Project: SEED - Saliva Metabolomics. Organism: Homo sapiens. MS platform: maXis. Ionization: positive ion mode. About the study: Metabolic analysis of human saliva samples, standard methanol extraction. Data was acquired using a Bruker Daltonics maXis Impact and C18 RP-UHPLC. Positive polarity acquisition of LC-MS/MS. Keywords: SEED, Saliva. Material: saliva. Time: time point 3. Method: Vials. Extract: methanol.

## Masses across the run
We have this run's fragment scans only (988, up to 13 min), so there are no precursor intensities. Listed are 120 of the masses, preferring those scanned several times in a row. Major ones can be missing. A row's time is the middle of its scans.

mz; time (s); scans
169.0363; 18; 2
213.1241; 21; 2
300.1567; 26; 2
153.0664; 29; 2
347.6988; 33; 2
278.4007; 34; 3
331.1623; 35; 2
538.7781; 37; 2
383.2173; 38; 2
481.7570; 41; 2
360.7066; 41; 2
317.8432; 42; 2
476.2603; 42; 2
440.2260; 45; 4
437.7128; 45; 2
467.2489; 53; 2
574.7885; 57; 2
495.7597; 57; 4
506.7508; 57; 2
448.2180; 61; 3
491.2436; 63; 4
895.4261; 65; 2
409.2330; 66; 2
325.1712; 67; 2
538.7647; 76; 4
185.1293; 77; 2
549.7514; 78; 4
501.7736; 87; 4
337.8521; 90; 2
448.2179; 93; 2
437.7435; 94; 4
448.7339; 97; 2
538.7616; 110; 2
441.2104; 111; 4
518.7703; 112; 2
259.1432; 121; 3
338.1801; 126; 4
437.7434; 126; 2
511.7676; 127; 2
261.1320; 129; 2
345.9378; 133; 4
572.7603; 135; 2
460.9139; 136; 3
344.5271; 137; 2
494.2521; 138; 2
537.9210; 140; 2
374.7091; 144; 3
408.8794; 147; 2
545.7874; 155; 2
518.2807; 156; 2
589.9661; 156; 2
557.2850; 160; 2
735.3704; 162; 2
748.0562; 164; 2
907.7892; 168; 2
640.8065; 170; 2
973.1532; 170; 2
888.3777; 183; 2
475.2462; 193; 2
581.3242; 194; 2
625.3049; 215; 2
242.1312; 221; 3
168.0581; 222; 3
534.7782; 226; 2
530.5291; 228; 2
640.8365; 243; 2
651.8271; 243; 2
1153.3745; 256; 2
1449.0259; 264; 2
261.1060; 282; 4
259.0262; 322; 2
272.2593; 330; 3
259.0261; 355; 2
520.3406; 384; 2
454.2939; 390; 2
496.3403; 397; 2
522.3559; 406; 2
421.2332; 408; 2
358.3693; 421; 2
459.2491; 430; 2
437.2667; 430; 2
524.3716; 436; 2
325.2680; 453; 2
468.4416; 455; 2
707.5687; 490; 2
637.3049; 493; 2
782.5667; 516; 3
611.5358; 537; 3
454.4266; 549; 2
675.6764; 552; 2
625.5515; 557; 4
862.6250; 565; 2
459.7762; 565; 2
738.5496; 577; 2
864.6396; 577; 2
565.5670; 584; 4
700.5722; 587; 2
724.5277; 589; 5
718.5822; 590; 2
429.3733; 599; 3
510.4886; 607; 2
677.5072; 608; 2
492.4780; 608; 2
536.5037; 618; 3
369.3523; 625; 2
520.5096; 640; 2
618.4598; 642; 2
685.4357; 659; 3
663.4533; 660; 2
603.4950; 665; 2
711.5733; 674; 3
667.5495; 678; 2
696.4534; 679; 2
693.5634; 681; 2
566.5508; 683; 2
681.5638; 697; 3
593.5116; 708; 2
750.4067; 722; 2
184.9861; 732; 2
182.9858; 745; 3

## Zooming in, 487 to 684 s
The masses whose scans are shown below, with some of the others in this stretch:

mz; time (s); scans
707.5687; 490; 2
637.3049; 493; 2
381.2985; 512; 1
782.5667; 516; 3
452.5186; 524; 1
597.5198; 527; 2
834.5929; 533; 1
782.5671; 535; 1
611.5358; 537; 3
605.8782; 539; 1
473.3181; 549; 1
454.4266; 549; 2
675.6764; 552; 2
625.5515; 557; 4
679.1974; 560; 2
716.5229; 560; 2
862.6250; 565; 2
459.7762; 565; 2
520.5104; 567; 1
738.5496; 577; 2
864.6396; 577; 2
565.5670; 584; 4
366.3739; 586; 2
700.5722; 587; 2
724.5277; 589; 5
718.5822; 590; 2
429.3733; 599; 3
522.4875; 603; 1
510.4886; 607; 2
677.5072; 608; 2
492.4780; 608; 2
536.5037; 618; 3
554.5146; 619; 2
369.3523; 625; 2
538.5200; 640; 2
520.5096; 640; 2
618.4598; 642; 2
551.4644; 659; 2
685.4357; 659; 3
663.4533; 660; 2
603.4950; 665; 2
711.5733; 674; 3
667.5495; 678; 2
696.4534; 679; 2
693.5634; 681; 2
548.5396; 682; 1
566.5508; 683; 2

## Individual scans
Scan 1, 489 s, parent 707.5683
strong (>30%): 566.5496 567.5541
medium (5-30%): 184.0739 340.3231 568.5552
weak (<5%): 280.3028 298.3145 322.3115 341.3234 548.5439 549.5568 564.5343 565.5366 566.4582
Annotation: Ion formula C38H80N2O7P+; adduct and structure open. Confidence 0.96.
Peak assignments: 184.0739 C5H15NO4P+ | 340.3231 C21H42NO2+ | 564.5343 C36H70NO3+ | 566.5496 C36H72NO3+

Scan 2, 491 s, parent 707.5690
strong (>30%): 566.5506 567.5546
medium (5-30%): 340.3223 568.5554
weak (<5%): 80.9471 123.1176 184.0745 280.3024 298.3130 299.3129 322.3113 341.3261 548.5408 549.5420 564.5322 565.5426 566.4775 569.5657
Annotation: [M+H]+ of PE-Cer 36:0;O3, C38H79N2O7P. Confidence 0.96.
Peak assignments: 340.3223 C21H42NO2+ | 548.5408 C36H70NO2+ | 566.5506 C36H72NO3+

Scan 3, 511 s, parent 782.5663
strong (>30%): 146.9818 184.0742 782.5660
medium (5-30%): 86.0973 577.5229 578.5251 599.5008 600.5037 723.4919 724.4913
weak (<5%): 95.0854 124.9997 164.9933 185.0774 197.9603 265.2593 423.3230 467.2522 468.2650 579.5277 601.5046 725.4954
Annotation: Ion formula C42H82NNaO8P+; adduct and structure open. Confidence 0.97.
Peak assignments: 86.0973 C5H12N+ | 146.9818 C2H5NaO4P+ | 577.5229 C37H69O4+ | 723.4919 C39H73NaO8P+ (loss of C3H9N) | 724.4913 C38H72NNaO8P+ (loss of C4H10) | 782.5660 C42H82NNaO8P+ (precursor)

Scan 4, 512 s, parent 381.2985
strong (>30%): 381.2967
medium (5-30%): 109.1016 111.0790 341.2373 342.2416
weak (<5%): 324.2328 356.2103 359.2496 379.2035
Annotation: Ion formula C21H42NaO4+; adduct and structure open. Another ion of the same compound would help confirm this.

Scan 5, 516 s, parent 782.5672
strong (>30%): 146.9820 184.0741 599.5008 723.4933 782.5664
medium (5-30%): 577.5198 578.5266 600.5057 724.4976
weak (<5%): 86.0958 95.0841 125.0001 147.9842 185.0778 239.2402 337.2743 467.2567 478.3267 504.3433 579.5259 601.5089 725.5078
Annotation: Level 3: C42H82NO8P | [M+Na]+ | PC 34:1 or isomer.
Peak assignments: 86.0958 C5H12N+ | 146.9820 C2H5NaO4P+ | 723.4933 C39H73NaO8P+ (loss of C3H9N) | 782.5664 C42H82NNaO8P+ (precursor)

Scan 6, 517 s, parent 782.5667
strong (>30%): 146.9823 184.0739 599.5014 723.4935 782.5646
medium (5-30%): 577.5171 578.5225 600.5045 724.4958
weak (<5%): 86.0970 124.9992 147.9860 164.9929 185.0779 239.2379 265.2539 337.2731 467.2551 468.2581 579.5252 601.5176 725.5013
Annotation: Ion formula C42H82NNaO8P+; adduct and structure open. Confidence 1.00.
Peak assignments: 86.0970 C5H12N+ | 146.9823 C2H5NaO4P+ | 723.4935 C39H73NaO8P+ (loss of C3H9N) | 782.5646 C42H82NNaO8P+ (precursor)

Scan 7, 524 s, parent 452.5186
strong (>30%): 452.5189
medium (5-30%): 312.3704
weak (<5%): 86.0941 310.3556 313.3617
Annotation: Tentative composition C31H66N+.

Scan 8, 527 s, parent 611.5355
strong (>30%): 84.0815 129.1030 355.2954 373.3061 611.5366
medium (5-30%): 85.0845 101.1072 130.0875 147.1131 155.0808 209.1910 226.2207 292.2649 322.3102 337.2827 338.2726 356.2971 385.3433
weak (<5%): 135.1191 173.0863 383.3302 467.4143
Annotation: C36H71N2O5+; most likely C36H70N2O5 as [M+H]+. No structure assigned. Confidence 0.99.
Peak assignments: 84.0815 C5H10N+ | 101.1072 C5H13N2+ | 129.1030 C6H13N2O+ | 130.0875 C6H12NO2+ | 147.1131 C6H15N2O2+ | 209.1910 C14H25O+ | 292.2649 C19H34NO+ | 322.3102 C21H40NO+ | 355.2954 C20H39N2O3+ | 373.3061 C20H41N2O4+ | 383.3302 C22H43N2O3+ | 385.3433 C22H45N2O3+ | 467.4143 C29H55O4+ | 611.5366 C36H71N2O5+ (precursor)
Possible structures for C36H70N2O5 [M+H]+ (probability): CCCCCCCCCCCCCCCC(=O)OC(CCCCCCCCCCC)CC(=O)NC(CCCCN)C(=O)O (in silico), p=0.17 | CCCCCCCCCCCCCCCC(=O)NCCCCC(NC(=O)CC(O)CCCCCCCCCCC)C(=O)O (in silico), p=0.03 | something else, p=0.80

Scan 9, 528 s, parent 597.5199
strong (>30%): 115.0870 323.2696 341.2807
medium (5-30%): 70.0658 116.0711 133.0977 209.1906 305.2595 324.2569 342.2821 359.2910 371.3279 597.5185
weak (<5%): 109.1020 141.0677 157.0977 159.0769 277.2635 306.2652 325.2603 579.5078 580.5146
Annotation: C35H69N2O5+; most likely C35H68N2O5 as [M+H]+. No structure assigned. Confidence 0.99.
Peak assignments: 70.0658 C4H8N+ | 115.0870 C5H11N2O+ | 116.0711 C5H10NO2+ | 133.0977 C5H13N2O2+ | 209.1906 C14H25O+ | 305.2595 C19H33N2O+ | 323.2696 C19H35N2O2+ | 324.2569 C22H32N2+• | 341.2807 C19H37N2O3+ | 359.2910 C19H39N2O4+ | 371.3279 C21H43N2O3+ | 597.5185 C35H69N2O5+ (precursor)
Possible structures for C35H68N2O5 [M+H]+ (probability): CCCCCCCCCCCCCCCC(=O)OC(CCCCCCCCCCC)CC(=O)NC(CCCN)C(=O)O (in silico), p=0.19 | CCCCCCCCCCCCCCCC(=O)OC(CCCCCC)CCCCCCC(=O)NC(CCCN)C(=O)O, p=0.04 | CCCCCCCCCCCCCCCC(=O)NCCCC(NC(=O)CC(O)CCCCCCCCCCC)C(=O)O (in silico), p=0.03 | something else, p=0.74

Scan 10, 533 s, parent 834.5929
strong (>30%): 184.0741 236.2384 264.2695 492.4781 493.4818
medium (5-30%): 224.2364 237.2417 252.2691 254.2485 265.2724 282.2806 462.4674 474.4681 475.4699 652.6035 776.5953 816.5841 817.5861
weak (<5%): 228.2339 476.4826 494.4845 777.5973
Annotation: Level 3: related to Hex2Cer 34:1;O2, with -C2H4 (-28.0313 Da). Likely C44H83NO13, observed as [M+H]+. Treat the relationship as a lead only.
Peak assignments: 228.2339 C14H30NO+ | 236.2384 C16H30N+ | 252.2691 C17H34N+ | 254.2485 C16H32NO+ | 264.2695 C18H34N+ | 282.2806 C18H36NO+ | 462.4674 C31H60NO+ | 474.4681 C32H60NO+ | 476.4826 C32H62NO+ | 492.4781 C32H62NO2+ | 816.5841 C44H82NO12+ (loss of H2O)

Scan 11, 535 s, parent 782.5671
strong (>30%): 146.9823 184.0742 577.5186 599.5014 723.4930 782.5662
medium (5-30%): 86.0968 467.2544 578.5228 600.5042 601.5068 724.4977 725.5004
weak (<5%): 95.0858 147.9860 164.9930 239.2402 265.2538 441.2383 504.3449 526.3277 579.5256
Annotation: C42H82NNaO8P+; most likely C42H82NO8P as [M+Na]+. No structure assigned. Confidence 0.96.
Peak assignments: 86.0968 C5H12N+ | 146.9823 C2H5NaO4P+ | 164.9930 C2H7NaO5P+ | 467.2544 C23H41NaO6P+ | 723.4930 C39H73NaO8P+ (loss of C3H9N) | 782.5662 C42H82NNaO8P+ (precursor)

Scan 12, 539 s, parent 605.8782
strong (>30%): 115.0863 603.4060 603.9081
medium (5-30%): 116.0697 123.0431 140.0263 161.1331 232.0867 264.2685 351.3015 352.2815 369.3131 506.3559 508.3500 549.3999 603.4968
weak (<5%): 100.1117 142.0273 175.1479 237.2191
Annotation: Low-mass fragments fit 161.1331 C12H17+, 115.0863 C5H11N2O+.

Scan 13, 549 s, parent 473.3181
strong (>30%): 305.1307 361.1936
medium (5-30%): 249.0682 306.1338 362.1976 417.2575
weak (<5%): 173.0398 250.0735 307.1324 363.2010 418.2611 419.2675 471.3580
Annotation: C29H46O3P+; most likely C29H45O3P as [M+H]+. No structure assigned. Confidence 0.94. Class: Benzene and substituted derivatives.
Peak assignments: 249.0682 C13H14O3P+ | 305.1307 C17H22O3P+ | 361.1936 C21H30O3P+ | 417.2575 C25H38O3P+ (loss of C4H8)
Possible structures for C29H45O3P [M+H]+ (probability): CC(C)(C)c1ccc(OP(C)(=O)Oc2ccc(C(C)(C)C)cc2C(C)(C)C)c(C(C)(C)C)c1, p=0.25 | bis(2,4-ditert-butylphenyl) methyl phosphite, COP(Oc1ccc(C(C)(C)C)cc1C(C)(C)C)Oc1ccc(C(C)(C)C)cc1C(C)(C)C, p=0.14 | Cc1cc(C(C)(C)C)c(OP(O)Oc2ccc(C(C)(C)C)cc2C(C)(C)C)c(C(C)(C)C)c1, p=0.11 | something else, p=0.50

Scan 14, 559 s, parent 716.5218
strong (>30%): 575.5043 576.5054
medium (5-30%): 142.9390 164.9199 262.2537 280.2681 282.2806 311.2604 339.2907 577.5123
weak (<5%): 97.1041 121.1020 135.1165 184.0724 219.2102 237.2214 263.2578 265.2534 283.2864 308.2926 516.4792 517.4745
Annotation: [M+H]+ of PE 34:2, C39H74NO8P (rule-based lipid annotation). Sum composition; the individual chains are not resolved.
Peak assignments: 237.2214 C16H29O+ | 262.2537 C18H32N+ | 265.2534 C18H33O+ | 282.2806 C18H36NO+ | 311.2604 C19H35O3+ | 339.2907 C21H39O3+ | 575.5043 C37H67O4+

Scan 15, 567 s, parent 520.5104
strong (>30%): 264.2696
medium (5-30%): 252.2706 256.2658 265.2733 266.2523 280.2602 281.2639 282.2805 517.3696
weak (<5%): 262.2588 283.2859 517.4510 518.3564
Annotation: Ion formula C34H66NO2+; adduct and structure open. Confidence 1.00. Class: Sphingolipids.
Peak assignments: 252.2706 C17H34N+ | 256.2658 C16H34NO+ | 264.2696 C18H34N+ | 282.2805 C18H36NO+

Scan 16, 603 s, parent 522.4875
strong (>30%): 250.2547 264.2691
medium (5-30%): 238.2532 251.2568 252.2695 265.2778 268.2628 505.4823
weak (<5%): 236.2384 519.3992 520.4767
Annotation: [M+H]+ of Cer 33:2;O2, C33H63NO3. Confidence 0.98.
Peak assignments: 236.2384 C16H30N+ | 238.2532 C16H32N+ | 250.2547 C17H32N+ | 252.2695 C17H34N+ | 264.2691 C18H34N+ | 268.2628 C17H34NO+

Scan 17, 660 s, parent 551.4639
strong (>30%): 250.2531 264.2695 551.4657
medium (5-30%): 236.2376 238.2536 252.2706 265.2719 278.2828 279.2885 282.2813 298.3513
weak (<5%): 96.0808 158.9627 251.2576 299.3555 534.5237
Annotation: Formula candidates: C29H63N2O7+, score 0.10.

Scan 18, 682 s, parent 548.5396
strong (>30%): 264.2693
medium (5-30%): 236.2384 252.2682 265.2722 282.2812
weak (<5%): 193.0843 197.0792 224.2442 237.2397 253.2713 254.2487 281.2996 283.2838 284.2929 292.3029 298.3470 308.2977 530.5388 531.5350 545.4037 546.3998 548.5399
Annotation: Lipid: Cer 18:1;O2/18:0 (C36H71NO3, [M+H-H2O]+).
Peak assignments: 236.2384 C16H30N+ | 252.2682 C17H34N+ | 264.2693 C18H34N+ | 282.2812 C18H36NO+ | 548.5399 C36H70NO2+ (precursor)

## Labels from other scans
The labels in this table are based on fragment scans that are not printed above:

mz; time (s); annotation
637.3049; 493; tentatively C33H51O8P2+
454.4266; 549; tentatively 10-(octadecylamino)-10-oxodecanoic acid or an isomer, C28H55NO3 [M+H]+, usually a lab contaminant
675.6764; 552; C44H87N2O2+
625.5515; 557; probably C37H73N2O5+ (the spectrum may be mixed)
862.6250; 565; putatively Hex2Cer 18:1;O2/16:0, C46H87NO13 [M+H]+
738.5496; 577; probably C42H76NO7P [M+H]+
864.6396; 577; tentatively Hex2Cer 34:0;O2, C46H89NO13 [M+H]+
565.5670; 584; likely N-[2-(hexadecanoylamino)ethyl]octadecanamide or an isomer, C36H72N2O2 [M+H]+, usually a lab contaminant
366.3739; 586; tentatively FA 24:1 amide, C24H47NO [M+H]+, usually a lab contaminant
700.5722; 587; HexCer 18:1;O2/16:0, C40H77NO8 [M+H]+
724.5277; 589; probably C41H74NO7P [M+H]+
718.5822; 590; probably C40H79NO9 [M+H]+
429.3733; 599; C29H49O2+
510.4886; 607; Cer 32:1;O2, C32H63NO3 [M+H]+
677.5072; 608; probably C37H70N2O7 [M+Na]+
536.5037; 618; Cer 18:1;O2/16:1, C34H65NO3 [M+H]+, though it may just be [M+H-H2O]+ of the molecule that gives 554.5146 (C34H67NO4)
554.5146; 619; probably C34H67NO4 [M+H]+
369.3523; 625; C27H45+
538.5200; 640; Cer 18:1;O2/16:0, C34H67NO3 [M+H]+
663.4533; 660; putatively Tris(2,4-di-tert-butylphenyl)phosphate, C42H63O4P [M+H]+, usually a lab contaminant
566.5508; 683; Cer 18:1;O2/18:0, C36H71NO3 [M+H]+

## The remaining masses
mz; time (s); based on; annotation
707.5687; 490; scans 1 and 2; PE-Cer 36:0;O3, C38H79N2O7P [M+H]+
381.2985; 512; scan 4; probably C21H42NaO4+
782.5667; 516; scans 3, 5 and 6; tentatively PC 34:1 or an isomer, C42H82NO8P [M+Na]+
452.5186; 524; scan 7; tentatively C31H66N+
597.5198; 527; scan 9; probably C35H68N2O5 [M+H]+
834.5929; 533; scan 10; probably C44H83NO13 [M+H]+
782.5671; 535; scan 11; probably C42H82NO8P [M+Na]+
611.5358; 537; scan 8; probably C36H70N2O5 [M+H]+
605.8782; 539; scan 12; not assigned
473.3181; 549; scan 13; probably C29H45O3P [M+H]+
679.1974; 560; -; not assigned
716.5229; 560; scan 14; PE 34:2, C39H74NO8P [M+H]+
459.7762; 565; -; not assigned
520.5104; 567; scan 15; C34H66NO2+
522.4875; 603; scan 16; Cer 33:2;O2, C33H63NO3 [M+H]+
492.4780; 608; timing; probably [M+H-H2O]+ of the molecule that gives 510.4886 (Cer 32:1;O2)
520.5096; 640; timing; probably [M+H-H2O]+ of the molecule that gives 538.5200 (Cer 18:1;O2/16:0)
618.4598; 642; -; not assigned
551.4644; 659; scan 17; not assigned
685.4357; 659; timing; probably [M+Na]+ of the molecule that gives 663.4533 (putatively Tris(2,4-di-tert-butylphenyl)phosphate), usually a lab contaminant
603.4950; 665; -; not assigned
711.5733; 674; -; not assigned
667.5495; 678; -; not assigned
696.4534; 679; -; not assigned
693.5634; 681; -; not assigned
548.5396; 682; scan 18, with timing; probably [M+H-H2O]+ of the molecule that gives 566.5508 (Cer 18:1;O2/18:0)

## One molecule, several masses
- At 607 s, 2 masses probably come from one molecule, Cer 32:1;O2 (C32H63NO3): 510.4886 [M+H]+ and 492.4780 [M+H-H2O]+.
- At 640 s, 2 masses probably come from one molecule, Cer 18:1;O2/16:0 (C34H67NO3): 538.5200 [M+H]+ and 520.5096 [M+H-H2O]+.
- At 660 s, 2 masses probably come from one molecule, putatively Tris(2,4-di-tert-butylphenyl)phosphate (C42H63O4P), usually a lab contaminant: 663.4533 [M+H]+ and 685.4357 [M+Na]+.
- At 683 s, 2 masses probably come from one molecule, Cer 18:1;O2/18:0 (C36H71NO3): 566.5508 [M+H]+ and 548.5396 [M+H-H2O]+.